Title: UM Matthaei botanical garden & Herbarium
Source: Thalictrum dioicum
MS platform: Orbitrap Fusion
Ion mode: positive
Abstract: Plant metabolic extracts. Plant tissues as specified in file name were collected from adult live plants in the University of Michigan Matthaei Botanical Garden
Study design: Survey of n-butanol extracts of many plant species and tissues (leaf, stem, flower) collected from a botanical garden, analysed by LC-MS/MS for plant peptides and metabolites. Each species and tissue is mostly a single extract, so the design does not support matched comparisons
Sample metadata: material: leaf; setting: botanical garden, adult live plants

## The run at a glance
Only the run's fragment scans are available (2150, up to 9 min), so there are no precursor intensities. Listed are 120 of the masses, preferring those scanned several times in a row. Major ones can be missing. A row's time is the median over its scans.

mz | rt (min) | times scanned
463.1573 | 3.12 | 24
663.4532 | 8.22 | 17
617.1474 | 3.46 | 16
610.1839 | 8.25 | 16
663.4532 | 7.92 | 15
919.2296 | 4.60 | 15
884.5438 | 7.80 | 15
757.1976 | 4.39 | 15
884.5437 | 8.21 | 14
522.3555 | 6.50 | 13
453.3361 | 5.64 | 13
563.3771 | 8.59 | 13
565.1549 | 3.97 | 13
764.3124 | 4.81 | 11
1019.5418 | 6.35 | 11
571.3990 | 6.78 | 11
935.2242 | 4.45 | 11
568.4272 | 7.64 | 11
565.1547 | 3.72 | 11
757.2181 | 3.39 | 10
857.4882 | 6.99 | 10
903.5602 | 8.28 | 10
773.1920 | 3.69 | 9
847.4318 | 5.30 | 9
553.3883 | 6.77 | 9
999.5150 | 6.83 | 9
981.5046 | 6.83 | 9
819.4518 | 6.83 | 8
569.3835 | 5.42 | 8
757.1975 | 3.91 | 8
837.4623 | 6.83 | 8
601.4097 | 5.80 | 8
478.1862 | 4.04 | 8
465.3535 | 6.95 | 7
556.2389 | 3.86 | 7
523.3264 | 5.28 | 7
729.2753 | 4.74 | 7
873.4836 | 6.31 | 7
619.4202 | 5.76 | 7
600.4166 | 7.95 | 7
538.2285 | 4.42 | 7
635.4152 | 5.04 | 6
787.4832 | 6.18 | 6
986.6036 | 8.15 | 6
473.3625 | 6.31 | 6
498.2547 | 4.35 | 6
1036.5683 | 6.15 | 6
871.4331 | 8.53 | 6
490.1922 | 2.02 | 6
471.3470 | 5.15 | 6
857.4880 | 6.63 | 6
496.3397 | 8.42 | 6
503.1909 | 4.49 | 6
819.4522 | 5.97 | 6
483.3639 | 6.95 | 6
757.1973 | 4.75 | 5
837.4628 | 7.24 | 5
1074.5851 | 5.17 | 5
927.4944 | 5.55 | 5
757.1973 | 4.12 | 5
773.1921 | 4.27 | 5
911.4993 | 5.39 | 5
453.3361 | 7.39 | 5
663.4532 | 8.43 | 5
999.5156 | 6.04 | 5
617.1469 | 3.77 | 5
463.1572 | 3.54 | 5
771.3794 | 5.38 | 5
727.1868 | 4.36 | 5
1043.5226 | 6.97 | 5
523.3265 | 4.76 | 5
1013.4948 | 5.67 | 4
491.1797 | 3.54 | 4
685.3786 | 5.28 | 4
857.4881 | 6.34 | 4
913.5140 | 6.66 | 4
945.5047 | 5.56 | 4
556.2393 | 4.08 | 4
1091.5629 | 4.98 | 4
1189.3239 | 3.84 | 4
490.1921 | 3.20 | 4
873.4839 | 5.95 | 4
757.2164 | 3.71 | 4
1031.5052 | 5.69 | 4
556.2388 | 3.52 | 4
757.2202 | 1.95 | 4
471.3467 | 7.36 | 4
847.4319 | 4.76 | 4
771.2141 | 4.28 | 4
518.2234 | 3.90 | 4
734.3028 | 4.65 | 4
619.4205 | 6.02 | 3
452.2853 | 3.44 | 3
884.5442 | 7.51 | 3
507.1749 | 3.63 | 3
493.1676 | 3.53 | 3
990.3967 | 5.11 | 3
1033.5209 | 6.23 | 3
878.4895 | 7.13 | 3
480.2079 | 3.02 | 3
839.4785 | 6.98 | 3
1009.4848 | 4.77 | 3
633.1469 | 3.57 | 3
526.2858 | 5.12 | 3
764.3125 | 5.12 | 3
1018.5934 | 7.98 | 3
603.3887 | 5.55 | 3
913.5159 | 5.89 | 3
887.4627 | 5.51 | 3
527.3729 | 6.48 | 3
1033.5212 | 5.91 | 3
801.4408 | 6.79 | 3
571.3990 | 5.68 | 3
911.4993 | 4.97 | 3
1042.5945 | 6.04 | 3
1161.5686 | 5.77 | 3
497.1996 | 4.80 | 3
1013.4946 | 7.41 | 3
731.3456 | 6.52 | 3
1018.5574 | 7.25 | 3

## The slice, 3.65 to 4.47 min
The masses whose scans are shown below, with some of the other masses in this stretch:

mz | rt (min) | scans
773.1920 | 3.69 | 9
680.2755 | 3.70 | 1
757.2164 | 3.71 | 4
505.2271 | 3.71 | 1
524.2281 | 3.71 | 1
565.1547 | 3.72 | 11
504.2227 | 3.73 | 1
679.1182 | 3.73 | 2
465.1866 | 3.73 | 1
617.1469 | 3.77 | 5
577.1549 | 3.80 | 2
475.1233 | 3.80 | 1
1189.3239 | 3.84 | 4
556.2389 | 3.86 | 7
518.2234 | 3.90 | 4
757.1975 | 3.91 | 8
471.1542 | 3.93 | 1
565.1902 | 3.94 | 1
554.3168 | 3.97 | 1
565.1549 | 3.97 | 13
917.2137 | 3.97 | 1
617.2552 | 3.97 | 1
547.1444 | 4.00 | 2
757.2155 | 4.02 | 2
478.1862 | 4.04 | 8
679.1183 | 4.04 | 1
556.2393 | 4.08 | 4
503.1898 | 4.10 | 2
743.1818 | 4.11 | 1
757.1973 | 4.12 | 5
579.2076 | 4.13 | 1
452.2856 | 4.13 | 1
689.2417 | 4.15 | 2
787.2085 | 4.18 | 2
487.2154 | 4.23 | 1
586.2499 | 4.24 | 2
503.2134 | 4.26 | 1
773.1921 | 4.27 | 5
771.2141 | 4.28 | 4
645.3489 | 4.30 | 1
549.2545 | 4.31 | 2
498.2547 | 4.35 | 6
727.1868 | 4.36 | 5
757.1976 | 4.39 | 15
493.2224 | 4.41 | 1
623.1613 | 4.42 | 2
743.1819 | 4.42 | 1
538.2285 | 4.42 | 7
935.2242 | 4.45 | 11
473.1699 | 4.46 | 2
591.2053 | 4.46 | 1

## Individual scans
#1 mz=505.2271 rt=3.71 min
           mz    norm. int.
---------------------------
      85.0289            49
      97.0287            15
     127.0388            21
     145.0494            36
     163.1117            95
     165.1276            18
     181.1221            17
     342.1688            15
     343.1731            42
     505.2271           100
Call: C23H37O12+; most likely C23H36O12 as [M+H]+. No structure assigned. Estimated probability 0.72.
Peaks:
505.2271 precursor
342.1688 C17H26O7+•
181.1221 C11H17O2+
165.1276 C11H17O+
163.1117 C11H15O+
97.0287 C5H5O2+
85.0289 C4H5O2+

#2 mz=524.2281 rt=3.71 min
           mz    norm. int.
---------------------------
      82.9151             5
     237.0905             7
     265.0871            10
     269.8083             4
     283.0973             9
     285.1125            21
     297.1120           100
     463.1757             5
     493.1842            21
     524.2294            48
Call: Tentative formulas, best first: C29H34NO8+, score 0.81. Under C29H34NO8+: fragment formulas: 493.1842 C28H29O8+, 463.1757 C27H27O7+, 297.1120 C18H17O4+, 285.1125 C17H17O4+, 283.0973 C17H15O4+, 265.0871 C17H13O3+, 237.0905 C16H13O2+.

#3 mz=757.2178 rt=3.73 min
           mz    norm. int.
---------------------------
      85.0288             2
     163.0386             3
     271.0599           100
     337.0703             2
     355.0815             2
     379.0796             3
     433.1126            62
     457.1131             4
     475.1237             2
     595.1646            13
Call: Ion formula C33H41O20+; adduct and structure open. Estimated probability 1.00.
Peaks:
595.1646 C27H31O15+
457.1131 C23H21O10+
433.1126 C21H21O10+
271.0599 C15H11O5+

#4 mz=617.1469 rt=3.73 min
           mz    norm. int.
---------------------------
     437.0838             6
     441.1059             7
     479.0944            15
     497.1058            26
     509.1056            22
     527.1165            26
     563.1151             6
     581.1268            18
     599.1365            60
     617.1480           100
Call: Likely Vicenin 2, O=c1cc(-c2ccc(O)cc2)oc2c(C3OC(CO)C(O)C(O)C3O)c(O)c(C3OC(CO)C(O)C(O)C3O)c(O)c12 (C27H30O15, [M+Na]+). Estimated probability 0.82. Class: Flavonoids.
Peaks:
617.1480 precursor
599.1365 C27H28NaO14+
527.1165 C24H24NaO12+
509.1056 C24H22NaO11+
497.1058 C23H22NaO11+
479.0944 C23H20NaO10+
437.0838 C21H18NaO9+
Candidates for C27H30O15 [M+Na]+, with the chance of each:
Vicenin 2, O=c1cc(-c2ccc(O)cc2)oc2c(C3OC(CO)C(O)C(O)C3O)c(O)c(C3OC(CO)C(O)C(O)C3O)c(O)c12 0.82
O=c1c(-c2ccc(O)cc2)coc2c(C3OC(CO)C(O)C(O)C3O)c(O)c(C3OC(CO)C(O)C(O)C3O)c(O)c12 0.04
none of these 0.14

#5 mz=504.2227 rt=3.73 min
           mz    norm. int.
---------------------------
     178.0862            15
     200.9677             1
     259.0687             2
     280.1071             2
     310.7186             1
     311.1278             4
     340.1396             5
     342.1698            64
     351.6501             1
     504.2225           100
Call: C26H34NO9+; most likely C26H33NO9 as [M+H]+. No structure assigned. Estimated probability 0.94. Class: Protoberberine alkaloids and derivatives.
Peaks:
504.2225 precursor
342.1698 C20H24NO4+
340.1396 C16H22NO7+
311.1278 C19H19O4+
178.0862 C10H12NO2+

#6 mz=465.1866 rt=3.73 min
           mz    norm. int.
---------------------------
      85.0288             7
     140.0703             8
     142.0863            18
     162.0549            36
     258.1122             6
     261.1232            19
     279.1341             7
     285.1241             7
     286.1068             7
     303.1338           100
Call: Neutral losses: C6H10O5 to 303.1338. Tentative formulas, best first: C22H29N2O9+, score 0.65. The first would be C22H28N2O9 as [M+H]+. Under C22H29N2O9+: fragments: 303.1338 C16H19N2O4+, 286.1068 C16H16NO4+, 285.1241 C16H17N2O3+, 279.1341 C14H19N2O4+, 261.1232 C14H17N2O3+, 258.1122 C15H16NO3+, 162.0549 C9H8NO2+, 142.0863 C7H12NO2+, 140.0703 C7H10NO2+, 85.0288 C4H5O2+.

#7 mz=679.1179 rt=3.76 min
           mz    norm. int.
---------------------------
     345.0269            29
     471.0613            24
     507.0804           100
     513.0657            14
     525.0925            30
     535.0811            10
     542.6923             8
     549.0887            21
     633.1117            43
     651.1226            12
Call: Neutral losses: CO to 651.1226, CH2O2 to 633.1117.

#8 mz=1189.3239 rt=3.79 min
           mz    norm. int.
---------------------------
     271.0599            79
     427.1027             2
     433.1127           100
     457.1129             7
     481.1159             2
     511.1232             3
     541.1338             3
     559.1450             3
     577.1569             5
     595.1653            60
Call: Elutes with scan 4, and together they fit one molecule, C27H30O15, as [M+Na]+ there and [2M+H]+ here. The ion is then C54H61O30+.
Peaks:
457.1129 C23H21O10+
433.1127 C21H21O10+
271.0599 C15H11O5+

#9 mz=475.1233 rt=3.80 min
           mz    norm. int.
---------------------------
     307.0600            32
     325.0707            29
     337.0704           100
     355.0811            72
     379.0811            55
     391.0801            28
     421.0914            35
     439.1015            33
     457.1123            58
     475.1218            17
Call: Ion formula C23H23O11+; adduct and structure open. Estimated probability 1.00.
Peaks:
475.1218 precursor
457.1123 C23H21O10+
439.1015 C23H19O9+
421.0914 C23H17O8+
391.0801 C22H15O7+
379.0811 C21H15O7+
355.0811 C19H15O7+
337.0704 C19H13O6+
325.0707 C18H13O6+
307.0600 C18H11O5+

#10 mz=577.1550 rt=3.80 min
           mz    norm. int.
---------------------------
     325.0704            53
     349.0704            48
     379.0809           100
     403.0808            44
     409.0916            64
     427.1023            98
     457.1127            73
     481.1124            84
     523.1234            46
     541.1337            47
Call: Ion formula C27H29O14+; adduct and structure open. Estimated probability 1.00.
Peaks:
541.1337 C27H25O12+
523.1234 C27H23O11+
481.1124 C25H21O10+
457.1127 C23H21O10+
427.1023 C22H19O9+
409.0916 C22H17O8+
379.0809 C21H15O7+
349.0704 C20H13O6+
325.0704 C18H13O6+

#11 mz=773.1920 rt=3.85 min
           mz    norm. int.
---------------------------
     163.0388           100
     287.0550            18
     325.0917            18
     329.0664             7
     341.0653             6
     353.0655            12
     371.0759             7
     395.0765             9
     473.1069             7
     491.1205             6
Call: C36H37O19+; most likely C36H36O19 as [M+H]+. No structure assigned. Estimated probability 0.99. Class: Flavonoids.
Peaks:
491.1205 C23H23O12+
473.1069 C23H21O11+
395.0765 C21H15O8+
371.0759 C19H15O8+
353.0655 C19H13O7+
341.0653 C18H13O7+
329.0664 C17H13O7+
325.0917 C15H17O8+
287.0550 C15H11O6+
163.0388 C9H7O3+

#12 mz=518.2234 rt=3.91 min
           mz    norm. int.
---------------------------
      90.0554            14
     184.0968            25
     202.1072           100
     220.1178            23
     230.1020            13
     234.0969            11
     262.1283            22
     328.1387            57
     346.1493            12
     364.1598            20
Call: Ion formula C23H36NO12+; adduct and structure open. Estimated probability 0.99.
Peaks:
364.1598 C15H26NO9+
346.1493 C15H24NO8+
328.1387 C15H22NO7+
262.1283 C11H20NO6+
234.0969 C9H16NO6+
230.1020 C10H16NO5+
220.1178 C9H18NO5+
202.1072 C9H16NO4+
184.0968 C9H14NO3+
90.0554 C3H8NO2+

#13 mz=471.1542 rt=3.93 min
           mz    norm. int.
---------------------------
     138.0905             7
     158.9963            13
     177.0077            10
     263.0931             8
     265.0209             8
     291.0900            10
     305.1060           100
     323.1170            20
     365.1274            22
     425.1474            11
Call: Probably not a sample metabolite as such: iron adduct ion, FeC18H31N4O7+. Estimated probability 0.54.

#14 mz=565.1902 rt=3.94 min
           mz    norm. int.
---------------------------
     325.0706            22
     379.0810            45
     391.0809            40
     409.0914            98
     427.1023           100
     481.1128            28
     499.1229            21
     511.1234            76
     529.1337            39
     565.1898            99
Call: Ion formula C25H34NaO13+; adduct and structure open. This scan alone may not settle the call.

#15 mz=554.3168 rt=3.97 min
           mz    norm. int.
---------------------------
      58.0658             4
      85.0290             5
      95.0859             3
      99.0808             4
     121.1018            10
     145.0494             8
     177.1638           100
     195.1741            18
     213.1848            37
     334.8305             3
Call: C25H48NO12+; most likely C25H44O12 as [M+NH4]+. No structure assigned. Estimated probability 0.99.
Peaks:
213.1848 C13H25O2+
195.1741 C13H23O+
177.1638 C13H21+
85.0290 C4H5O2+

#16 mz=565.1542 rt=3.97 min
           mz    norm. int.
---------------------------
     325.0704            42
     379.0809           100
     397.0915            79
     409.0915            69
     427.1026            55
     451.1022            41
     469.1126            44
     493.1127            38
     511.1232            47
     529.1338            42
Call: Ion formula C26H29O14+; adduct and structure open. Estimated probability 1.00. Class: Flavonoids.
Peaks:
529.1338 C26H25O12+
511.1232 C26H23O11+
493.1127 C26H21O10+
469.1126 C24H21O10+
451.1022 C24H19O9+
427.1026 C22H19O9+
397.0915 C21H17O8+
325.0704 C18H13O6+

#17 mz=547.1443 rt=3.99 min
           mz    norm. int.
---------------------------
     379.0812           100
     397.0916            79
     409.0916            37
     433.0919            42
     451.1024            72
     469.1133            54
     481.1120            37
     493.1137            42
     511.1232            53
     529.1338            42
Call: Ion formula C26H27O13+; adduct and structure open. Estimated probability 1.00. Class: Flavonoids.
Peaks:
529.1338 C26H25O12+
511.1232 C26H23O11+
493.1137 C26H21O10+
481.1120 C25H21O10+
469.1133 C24H21O10+
451.1024 C24H19O9+
433.0919 C24H17O8+
409.0916 C22H17O8+
397.0916 C21H17O8+
379.0812 C21H15O7+

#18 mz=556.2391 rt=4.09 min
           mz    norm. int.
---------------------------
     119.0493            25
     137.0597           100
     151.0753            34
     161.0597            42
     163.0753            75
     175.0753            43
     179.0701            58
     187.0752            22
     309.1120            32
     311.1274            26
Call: [M+NH4]+ of C26H34O12; a weak lead is COc1cc(C(OC2OC(CO)C(O)C(O)C2O)C(CO)Oc2ccc(C=CCO)cc2OC)ccc1O or something close to it. Estimated probability 0.53.
Peaks:
187.0752 C12H11O2+
179.0701 C10H11O3+
175.0753 C11H11O2+
163.0753 C10H11O2+
161.0597 C10H9O2+
151.0753 C9H11O2+
137.0597 C8H9O2+
119.0493 C8H7O+

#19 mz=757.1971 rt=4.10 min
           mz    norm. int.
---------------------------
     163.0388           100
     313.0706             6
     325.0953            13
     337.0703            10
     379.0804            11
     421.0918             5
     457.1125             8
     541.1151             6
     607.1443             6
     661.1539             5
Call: [M+H]+ of C36H36O18; a weak lead is O=C(C=Cc1ccc(O)c(O)c1)OCC1OC(OC2C(c3c(O)cc4oc(-c5ccc(O)cc5)cc(=O)c4c3O)OC(CO)C(O)C2O)C(O)C(O)C1O or something close to it. Estimated probability 0.51. Class: Flavonoids.
Peaks:
661.1539 C34H29O14+
607.1443 C31H27O13+
457.1125 C23H21O10+
421.0918 C23H17O8+
379.0804 C21H15O7+
337.0703 C19H13O6+
313.0706 C17H13O6+
163.0388 C9H7O3+

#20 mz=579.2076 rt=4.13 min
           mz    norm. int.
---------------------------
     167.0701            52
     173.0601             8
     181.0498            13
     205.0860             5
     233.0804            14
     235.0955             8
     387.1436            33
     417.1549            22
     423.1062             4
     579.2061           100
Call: Ion formula C28H35O13+; adduct and structure open. Estimated probability 1.00. Class: Lignan glycosides.
Peaks:
579.2061 precursor
417.1549 C22H25O8+
387.1436 C21H23O7+
233.0804 C13H13O4+
205.0860 C12H13O3+
181.0498 C9H9O4+
173.0601 C11H9O2+
167.0701 C9H11O3+
Candidates for C28H36O14 [M+H-H2O]+, with the chance of each:
COc1cc(C2OCC3(OC4OC(CO)C(O)C(O)C4O)C(c4cc(OC)c(O)c(OC)c4)OCC23)cc(OC)c1O 0.15
none of these 0.85

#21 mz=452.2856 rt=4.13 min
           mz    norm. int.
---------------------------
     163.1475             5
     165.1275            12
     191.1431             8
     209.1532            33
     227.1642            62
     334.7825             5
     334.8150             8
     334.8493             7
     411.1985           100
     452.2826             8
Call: C21H42NO9+; most likely C21H38O9 as [M+NH4]+. No structure assigned. This scan alone may not settle the call. Estimated probability 0.90.
Peaks:
452.2826 precursor
227.1642 C13H23O3+
209.1532 C13H21O2+
191.1431 C13H19O+
165.1275 C11H17O+
163.1475 C12H19+

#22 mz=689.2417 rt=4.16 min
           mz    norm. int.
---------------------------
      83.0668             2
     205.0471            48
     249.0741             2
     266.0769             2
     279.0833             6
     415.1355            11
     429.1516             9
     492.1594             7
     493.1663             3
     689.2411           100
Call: C32H42NaO15+; most likely C32H42O15 as [M+Na]+. No structure assigned. Estimated probability 0.79.
Peaks:
689.2411 precursor
493.1663 C22H30NaO11+
492.1594 C22H29NaO11+•
429.1516 C21H26NaO8+
415.1355 C20H24NaO8+
279.0833 C12H16NaO6+
249.0741 C11H14NaO5+
205.0471 C9H10NaO4+
Candidates for C32H42O15 [M+Na]+, with the chance of each:
COc1cc(C(O)C(CO)Oc2c(OC)cc(C(O)C(CO)Oc3c(OC)cc(C(O)C(O)CO)cc3OC)cc2OC)ccc1O (in silico) 0.13
none of these 0.87

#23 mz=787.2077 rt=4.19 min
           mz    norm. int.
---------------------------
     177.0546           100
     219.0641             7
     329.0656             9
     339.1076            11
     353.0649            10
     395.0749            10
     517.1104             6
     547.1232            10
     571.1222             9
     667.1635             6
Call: [M+H]+ of C37H38O19; a weak lead is COc1cc(C=CC(=O)OC2C(c3c(O)c(C4OC(CO)C(O)C(O)C4O)c(O)c4c(=O)cc(-c5ccc(O)c(O)c5)oc34)OC(CO)C(O)C2O)ccc1O or something close to it. Estimated probability 0.52.
Peaks:
667.1635 C33H31O15+
547.1232 C29H23O11+
395.0749 C21H15O8+
353.0649 C19H13O7+
339.1076 C16H19O8+
329.0656 C17H13O7+
177.0546 C10H9O3+

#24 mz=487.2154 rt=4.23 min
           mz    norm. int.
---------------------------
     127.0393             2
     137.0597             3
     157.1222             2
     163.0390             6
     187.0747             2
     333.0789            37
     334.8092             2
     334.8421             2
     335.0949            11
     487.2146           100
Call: C21H36NaO11+; most likely C21H36O11 as [M+Na]+. No structure assigned. Estimated probability 0.95. Class: Fatty Acyls.
Peaks:
487.2146 precursor
335.0949 C11H20NaO10+
333.0789 C11H18NaO10+
187.0747 C12H11O2+
163.0390 C9H7O3+
157.1222 C9H17O2+
137.0597 C8H9O2+
Candidates for C21H36O11 [M+Na]+, with the chance of each:
C=CC(C)(CCC=C(C)CO)OC1OC(COC2OCC(O)C(O)C2O)C(O)C(O)C1O 0.08
C=CC(C)(CCC=C(C)CO)OC1OC(COC2OCC(O)(CO)C2O)C(O)C(O)C1O 0.05
none of these 0.87

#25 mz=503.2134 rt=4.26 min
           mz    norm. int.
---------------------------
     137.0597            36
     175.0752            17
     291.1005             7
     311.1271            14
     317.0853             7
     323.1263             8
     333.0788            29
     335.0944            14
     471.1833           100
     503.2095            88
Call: Best ion formula, uncertain: C22H32N4NaO8+. This ion alone may not settle the call.

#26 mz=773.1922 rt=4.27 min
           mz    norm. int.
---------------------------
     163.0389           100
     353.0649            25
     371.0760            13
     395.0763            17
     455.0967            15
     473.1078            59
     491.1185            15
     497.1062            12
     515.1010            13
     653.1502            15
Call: C36H37O19+; most likely C36H36O19 as [M+H]+. No structure assigned. Estimated probability 0.98. Class: Flavonoids.
Peaks:
653.1502 C32H29O15+
497.1062 C25H21O11+
491.1185 C23H23O12+
473.1078 C23H21O11+
455.0967 C23H19O10+
395.0763 C21H15O8+
371.0760 C19H15O8+
353.0649 C19H13O7+
163.0389 C9H7O3+
Candidates for C36H36O19 [M+H]+, with the chance of each:
O=C(C=Cc1ccc(O)c(O)c1)OC1C(c2c(O)c(C3OC(CO)C(O)C(O)C3O)c(O)c3c(=O)cc(-c4ccc(O)c(O)c4)oc23)OC(CO)C(O)C1O (in silico) 0.07
O=C(C=Cc1ccc(O)c(O)c1)OC1C(c2c(O)c(C3OC(CO)C(O)C(O)C3O)c3oc(-c4ccc(O)c(O)c4)cc(=O)c3c2O)OC(CO)C(O)C1O (in silico) 0.03
none of these 0.90

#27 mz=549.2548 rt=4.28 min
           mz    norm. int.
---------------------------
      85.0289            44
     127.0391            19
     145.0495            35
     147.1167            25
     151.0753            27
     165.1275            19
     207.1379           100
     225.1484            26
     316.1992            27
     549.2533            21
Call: Ion formula C25H41O13+; adduct and structure open. Estimated probability 1.00.
Peaks:
549.2533 precursor
225.1484 C13H21O3+
207.1379 C13H19O2+
165.1275 C11H17O+
151.0753 C9H11O2+
85.0289 C4H5O2+

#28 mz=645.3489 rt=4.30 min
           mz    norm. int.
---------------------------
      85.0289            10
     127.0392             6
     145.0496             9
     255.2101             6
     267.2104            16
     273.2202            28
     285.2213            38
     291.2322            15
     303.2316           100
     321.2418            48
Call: Ion formula C32H53O13+; adduct and structure open. Estimated probability 0.97.
Peaks:
321.2418 C20H33O3+
303.2316 C20H31O2+
291.2322 C19H31O2+
285.2213 C20H29O+
267.2104 C20H27+
255.2101 C19H27+
85.0289 C4H5O2+

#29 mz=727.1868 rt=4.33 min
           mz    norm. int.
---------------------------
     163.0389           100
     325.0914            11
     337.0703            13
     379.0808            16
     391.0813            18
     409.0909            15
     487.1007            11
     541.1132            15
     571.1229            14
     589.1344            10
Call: C35H35O17+; most likely C35H34O17 as [M+H]+. No structure assigned. Estimated probability 0.91. Class: Flavonoids.
Peaks:
589.1344 C31H25O12+
487.1007 C27H19O9+
409.0909 C22H17O8+
391.0813 C22H15O7+
379.0808 C21H15O7+
337.0703 C19H13O6+
325.0914 C15H17O8+
163.0389 C9H7O3+
Candidates for C35H34O17 [M+H]+, with the chance of each:
O=C(C=Cc1ccc(O)c(O)c1)OC1C(c2c(O)c(C3OCC(O)C(O)C3O)c(O)c3c(=O)cc(-c4ccc(O)cc4)oc23)OC(CO)C(O)C1O (in silico) 0.07
O=C(C=Cc1ccc(O)c(O)c1)OC1C(c2c(O)c(C3OC(CO)C(O)C(O)C3O)c(O)c3c(=O)cc(-c4ccc(O)cc4)oc23)OCC(O)C1O (in silico) 0.04
none of these 0.89

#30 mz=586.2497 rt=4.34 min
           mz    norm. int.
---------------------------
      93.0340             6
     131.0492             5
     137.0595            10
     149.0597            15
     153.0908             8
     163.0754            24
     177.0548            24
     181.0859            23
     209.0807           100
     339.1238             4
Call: [M+NH4]+ of C27H36O13; a weak lead is Citrusin B, COc1cc(C(O)C(CO)Oc2c(OC)cc(C=CCO)cc2OC)ccc1OC1OC(CO)C(O)C(O)C1O or something close to it. Estimated probability 0.52.
Peaks:
209.0807 C11H13O4+
181.0859 C10H13O3+
177.0548 C10H9O3+
163.0754 C10H11O2+
153.0908 C9H13O2+
149.0597 C9H9O2+
137.0595 C8H9O2+
131.0492 C9H7O+
93.0340 C6H5O+
Candidates for C27H36O13 [M+NH4]+, with the chance of each:
Citrusin B, COc1cc(C(O)C(CO)Oc2c(OC)cc(C=CCO)cc2OC)ccc1OC1OC(CO)C(O)C(O)C1O 0.30
Guaiacylglycerol beta-sinapyl ether 7-O-glucoside, COc1cc(C(OC2OC(CO)C(O)C(O)C2O)C(CO)Oc2c(OC)cc(C=CCO)cc2OC)ccc1O 0.11
COc1cc(C(O)C(CO)Oc2c(OC)cc(C=CCOC3OC(CO)C(O)C(O)C3O)cc2OC)ccc1O 0.03
none of these 0.56

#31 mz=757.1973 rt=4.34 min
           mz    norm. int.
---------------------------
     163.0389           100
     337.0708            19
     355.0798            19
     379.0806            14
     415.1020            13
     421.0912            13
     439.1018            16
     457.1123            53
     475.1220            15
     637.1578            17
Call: C36H37O18+; most likely C36H36O18 as [M+H]+. No structure assigned. Estimated probability 0.99. Class: Flavonoids.
Peaks:
637.1578 C32H29O14+
475.1220 C23H23O11+
457.1123 C23H21O10+
439.1018 C23H19O9+
421.0912 C23H17O8+
415.1020 C21H19O9+
379.0806 C21H15O7+
337.0708 C19H13O6+
163.0389 C9H7O3+

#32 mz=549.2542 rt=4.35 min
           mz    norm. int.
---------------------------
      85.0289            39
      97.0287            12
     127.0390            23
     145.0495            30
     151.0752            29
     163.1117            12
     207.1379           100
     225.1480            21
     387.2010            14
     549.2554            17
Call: Ion formula C25H41O13+; adduct and structure open. Estimated probability 1.00.
Peaks:
549.2554 precursor
387.2010 C19H31O8+
225.1480 C13H21O3+
207.1379 C13H19O2+
163.1117 C11H15O+
151.0752 C9H11O2+
97.0287 C5H5O2+
85.0289 C4H5O2+

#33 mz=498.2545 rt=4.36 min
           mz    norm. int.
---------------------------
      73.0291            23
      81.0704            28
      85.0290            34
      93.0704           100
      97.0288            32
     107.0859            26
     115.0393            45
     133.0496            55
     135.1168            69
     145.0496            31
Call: C21H40NO12+; most likely C21H36O12 as [M+NH4]+. No structure assigned. Estimated probability 0.99.
Peaks:
133.0496 C5H9O4+
115.0393 C5H7O3+
107.0859 C8H11+
97.0288 C5H5O2+
93.0704 C7H9+
85.0290 C4H5O2+
81.0704 C6H9+
73.0291 C3H5O2+

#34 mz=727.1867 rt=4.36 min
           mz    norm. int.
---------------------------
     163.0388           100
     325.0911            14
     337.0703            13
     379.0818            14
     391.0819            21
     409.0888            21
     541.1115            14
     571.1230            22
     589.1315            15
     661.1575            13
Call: C35H35O17+; most likely C35H34O17 as [M+H]+. No structure assigned. Estimated probability 0.91. Class: Flavonoids.
Peaks:
661.1575 C34H29O14+
391.0819 C22H15O7+
379.0818 C21H15O7+
337.0703 C19H13O6+
325.0911 C15H17O8+
163.0388 C9H7O3+
Candidates for C35H34O17 [M+H]+, with the chance of each:
O=C(C=Cc1ccc(O)c(O)c1)OC1C(c2c(O)c(C3OCC(O)C(O)C3O)c(O)c3c(=O)cc(-c4ccc(O)cc4)oc23)OC(CO)C(O)C1O (in silico) 0.07
O=C(C=Cc1ccc(O)c(O)c1)OC1C(c2c(O)c(C3OC(CO)C(O)C(O)C3O)c(O)c3c(=O)cc(-c4ccc(O)cc4)oc23)OCC(O)C1O (in silico) 0.04
none of these 0.89

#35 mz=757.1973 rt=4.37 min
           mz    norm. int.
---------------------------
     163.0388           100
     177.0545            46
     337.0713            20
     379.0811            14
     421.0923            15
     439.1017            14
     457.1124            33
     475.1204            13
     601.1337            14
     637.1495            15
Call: C36H37O18+; most likely C36H36O18 as [M+H]+. No structure assigned. Estimated probability 0.95. Class: Flavonoids.
Peaks:
457.1124 C23H21O10+
439.1017 C23H19O9+
421.0923 C23H17O8+
379.0811 C21H15O7+
337.0713 C19H13O6+
177.0545 C10H9O3+
163.0388 C9H7O3+

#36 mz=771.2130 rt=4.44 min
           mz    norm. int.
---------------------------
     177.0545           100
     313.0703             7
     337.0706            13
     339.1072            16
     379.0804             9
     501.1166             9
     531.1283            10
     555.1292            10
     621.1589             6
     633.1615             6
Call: Ion formula C37H39O18+; adduct and structure open. Estimated probability 1.00. Class: Flavonoids.
Peaks:
633.1615 C33H29O13+
621.1589 C32H29O13+
531.1283 C29H23O10+
501.1166 C28H21O9+
379.0804 C21H15O7+
339.1072 C16H19O8+
337.0706 C19H13O6+
313.0703 C17H13O6+
177.0545 C10H9O3+

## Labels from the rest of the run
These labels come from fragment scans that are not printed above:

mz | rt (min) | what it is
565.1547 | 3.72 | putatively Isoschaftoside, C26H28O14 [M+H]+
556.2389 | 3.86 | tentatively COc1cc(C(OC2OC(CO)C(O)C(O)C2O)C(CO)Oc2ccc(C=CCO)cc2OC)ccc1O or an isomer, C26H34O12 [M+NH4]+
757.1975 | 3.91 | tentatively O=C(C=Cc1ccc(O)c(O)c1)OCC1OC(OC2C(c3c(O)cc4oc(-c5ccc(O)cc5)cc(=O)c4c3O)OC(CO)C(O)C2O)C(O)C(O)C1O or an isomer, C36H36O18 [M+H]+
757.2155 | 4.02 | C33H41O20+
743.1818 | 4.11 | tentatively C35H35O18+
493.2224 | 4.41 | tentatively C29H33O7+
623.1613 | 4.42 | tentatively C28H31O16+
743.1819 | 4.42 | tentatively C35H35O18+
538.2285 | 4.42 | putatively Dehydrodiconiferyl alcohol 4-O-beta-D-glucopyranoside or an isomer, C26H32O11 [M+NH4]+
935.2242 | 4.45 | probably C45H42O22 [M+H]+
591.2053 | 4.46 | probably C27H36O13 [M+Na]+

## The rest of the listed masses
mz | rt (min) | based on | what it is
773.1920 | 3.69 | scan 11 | probably C36H36O19 [M+H]+
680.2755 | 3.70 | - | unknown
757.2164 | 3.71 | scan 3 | C33H41O20+
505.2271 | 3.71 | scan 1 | probably C23H36O12 [M+H]+
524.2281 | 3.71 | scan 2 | unknown
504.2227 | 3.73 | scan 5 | probably C26H33NO9 [M+H]+
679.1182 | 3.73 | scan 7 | unknown
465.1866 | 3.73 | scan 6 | unknown
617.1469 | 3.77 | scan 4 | likely Vicenin 2, C27H30O15 [M+Na]+
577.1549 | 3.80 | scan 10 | C27H29O14+
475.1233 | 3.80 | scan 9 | C23H23O11+
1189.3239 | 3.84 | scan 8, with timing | probably [2M+H]+ of the molecule that gives 617.1469 (likely Vicenin 2)
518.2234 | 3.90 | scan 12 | C23H36NO12+
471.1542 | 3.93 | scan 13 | probably an iron adduct ion
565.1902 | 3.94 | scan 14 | probably C25H34NaO13+
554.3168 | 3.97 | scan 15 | probably C25H44O12 [M+NH4]+
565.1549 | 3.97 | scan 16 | C26H29O14+
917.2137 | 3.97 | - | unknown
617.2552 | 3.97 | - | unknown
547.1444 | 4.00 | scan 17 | C26H27O13+
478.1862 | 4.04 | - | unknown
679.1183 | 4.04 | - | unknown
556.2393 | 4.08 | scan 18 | tentatively COc1cc(C(OC2OC(CO)C(O)C(O)C2O)C(CO)Oc2ccc(C=CCO)cc2OC)ccc1O or an isomer, C26H34O12 [M+NH4]+
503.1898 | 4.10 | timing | probably [M+H-2H2O]+ of the molecule that gives 556.2393 (C26H34O12)
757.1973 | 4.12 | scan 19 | tentatively O=C(C=Cc1ccc(O)c(O)c1)OCC1OC(OC2C(c3c(O)cc4oc(-c5ccc(O)cc5)cc(=O)c4c3O)OC(CO)C(O)C2O)C(O)C(O)C1O or an isomer, C36H36O18 [M+H]+
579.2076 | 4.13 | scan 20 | C28H35O13+
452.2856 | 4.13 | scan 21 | probably C21H38O9 [M+NH4]+
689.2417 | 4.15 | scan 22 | probably C32H42O15 [M+Na]+
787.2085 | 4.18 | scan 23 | tentatively COc1cc(C=CC(=O)OC2C(c3c(O)c(C4OC(CO)C(O)C(O)C4O)c(O)c4c(=O)cc(-c5ccc(O)c(O)c5)oc34)OC(CO)C(O)C2O)ccc1O or an isomer, C37H38O19 [M+H]+
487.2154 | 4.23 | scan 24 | probably C21H36O11 [M+Na]+
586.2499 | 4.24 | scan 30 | tentatively Citrusin B or an isomer, C27H36O13 [M+NH4]+
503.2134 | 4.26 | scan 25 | tentatively C22H32N4NaO8+
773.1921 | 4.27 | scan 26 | probably C36H36O19 [M+H]+
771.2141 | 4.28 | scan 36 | C37H39O18+
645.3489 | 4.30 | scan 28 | C32H53O13+
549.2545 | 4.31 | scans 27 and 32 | C25H41O13+
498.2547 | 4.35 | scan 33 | probably C21H36O12 [M+NH4]+
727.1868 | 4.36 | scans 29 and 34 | probably C35H34O17 [M+H]+
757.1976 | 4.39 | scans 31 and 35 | probably C36H36O18 [M+H]+
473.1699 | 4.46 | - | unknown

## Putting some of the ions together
- At 3.77 min, 2 masses probably come from one molecule, likely Vicenin 2 (C27H30O15): 617.1469 [M+Na]+ and 1189.3239 [2M+H]+.
- At 4.08 min, 2 masses probably come from one molecule, tentatively COc1cc(C(OC2OC(CO)C(O)C(O)C2O)C(CO)Oc2ccc(C=CCO)cc2OC)ccc1O or an isomer (C26H34O12): 556.2393 [M+NH4]+ and 503.1898 [M+H-2H2O]+.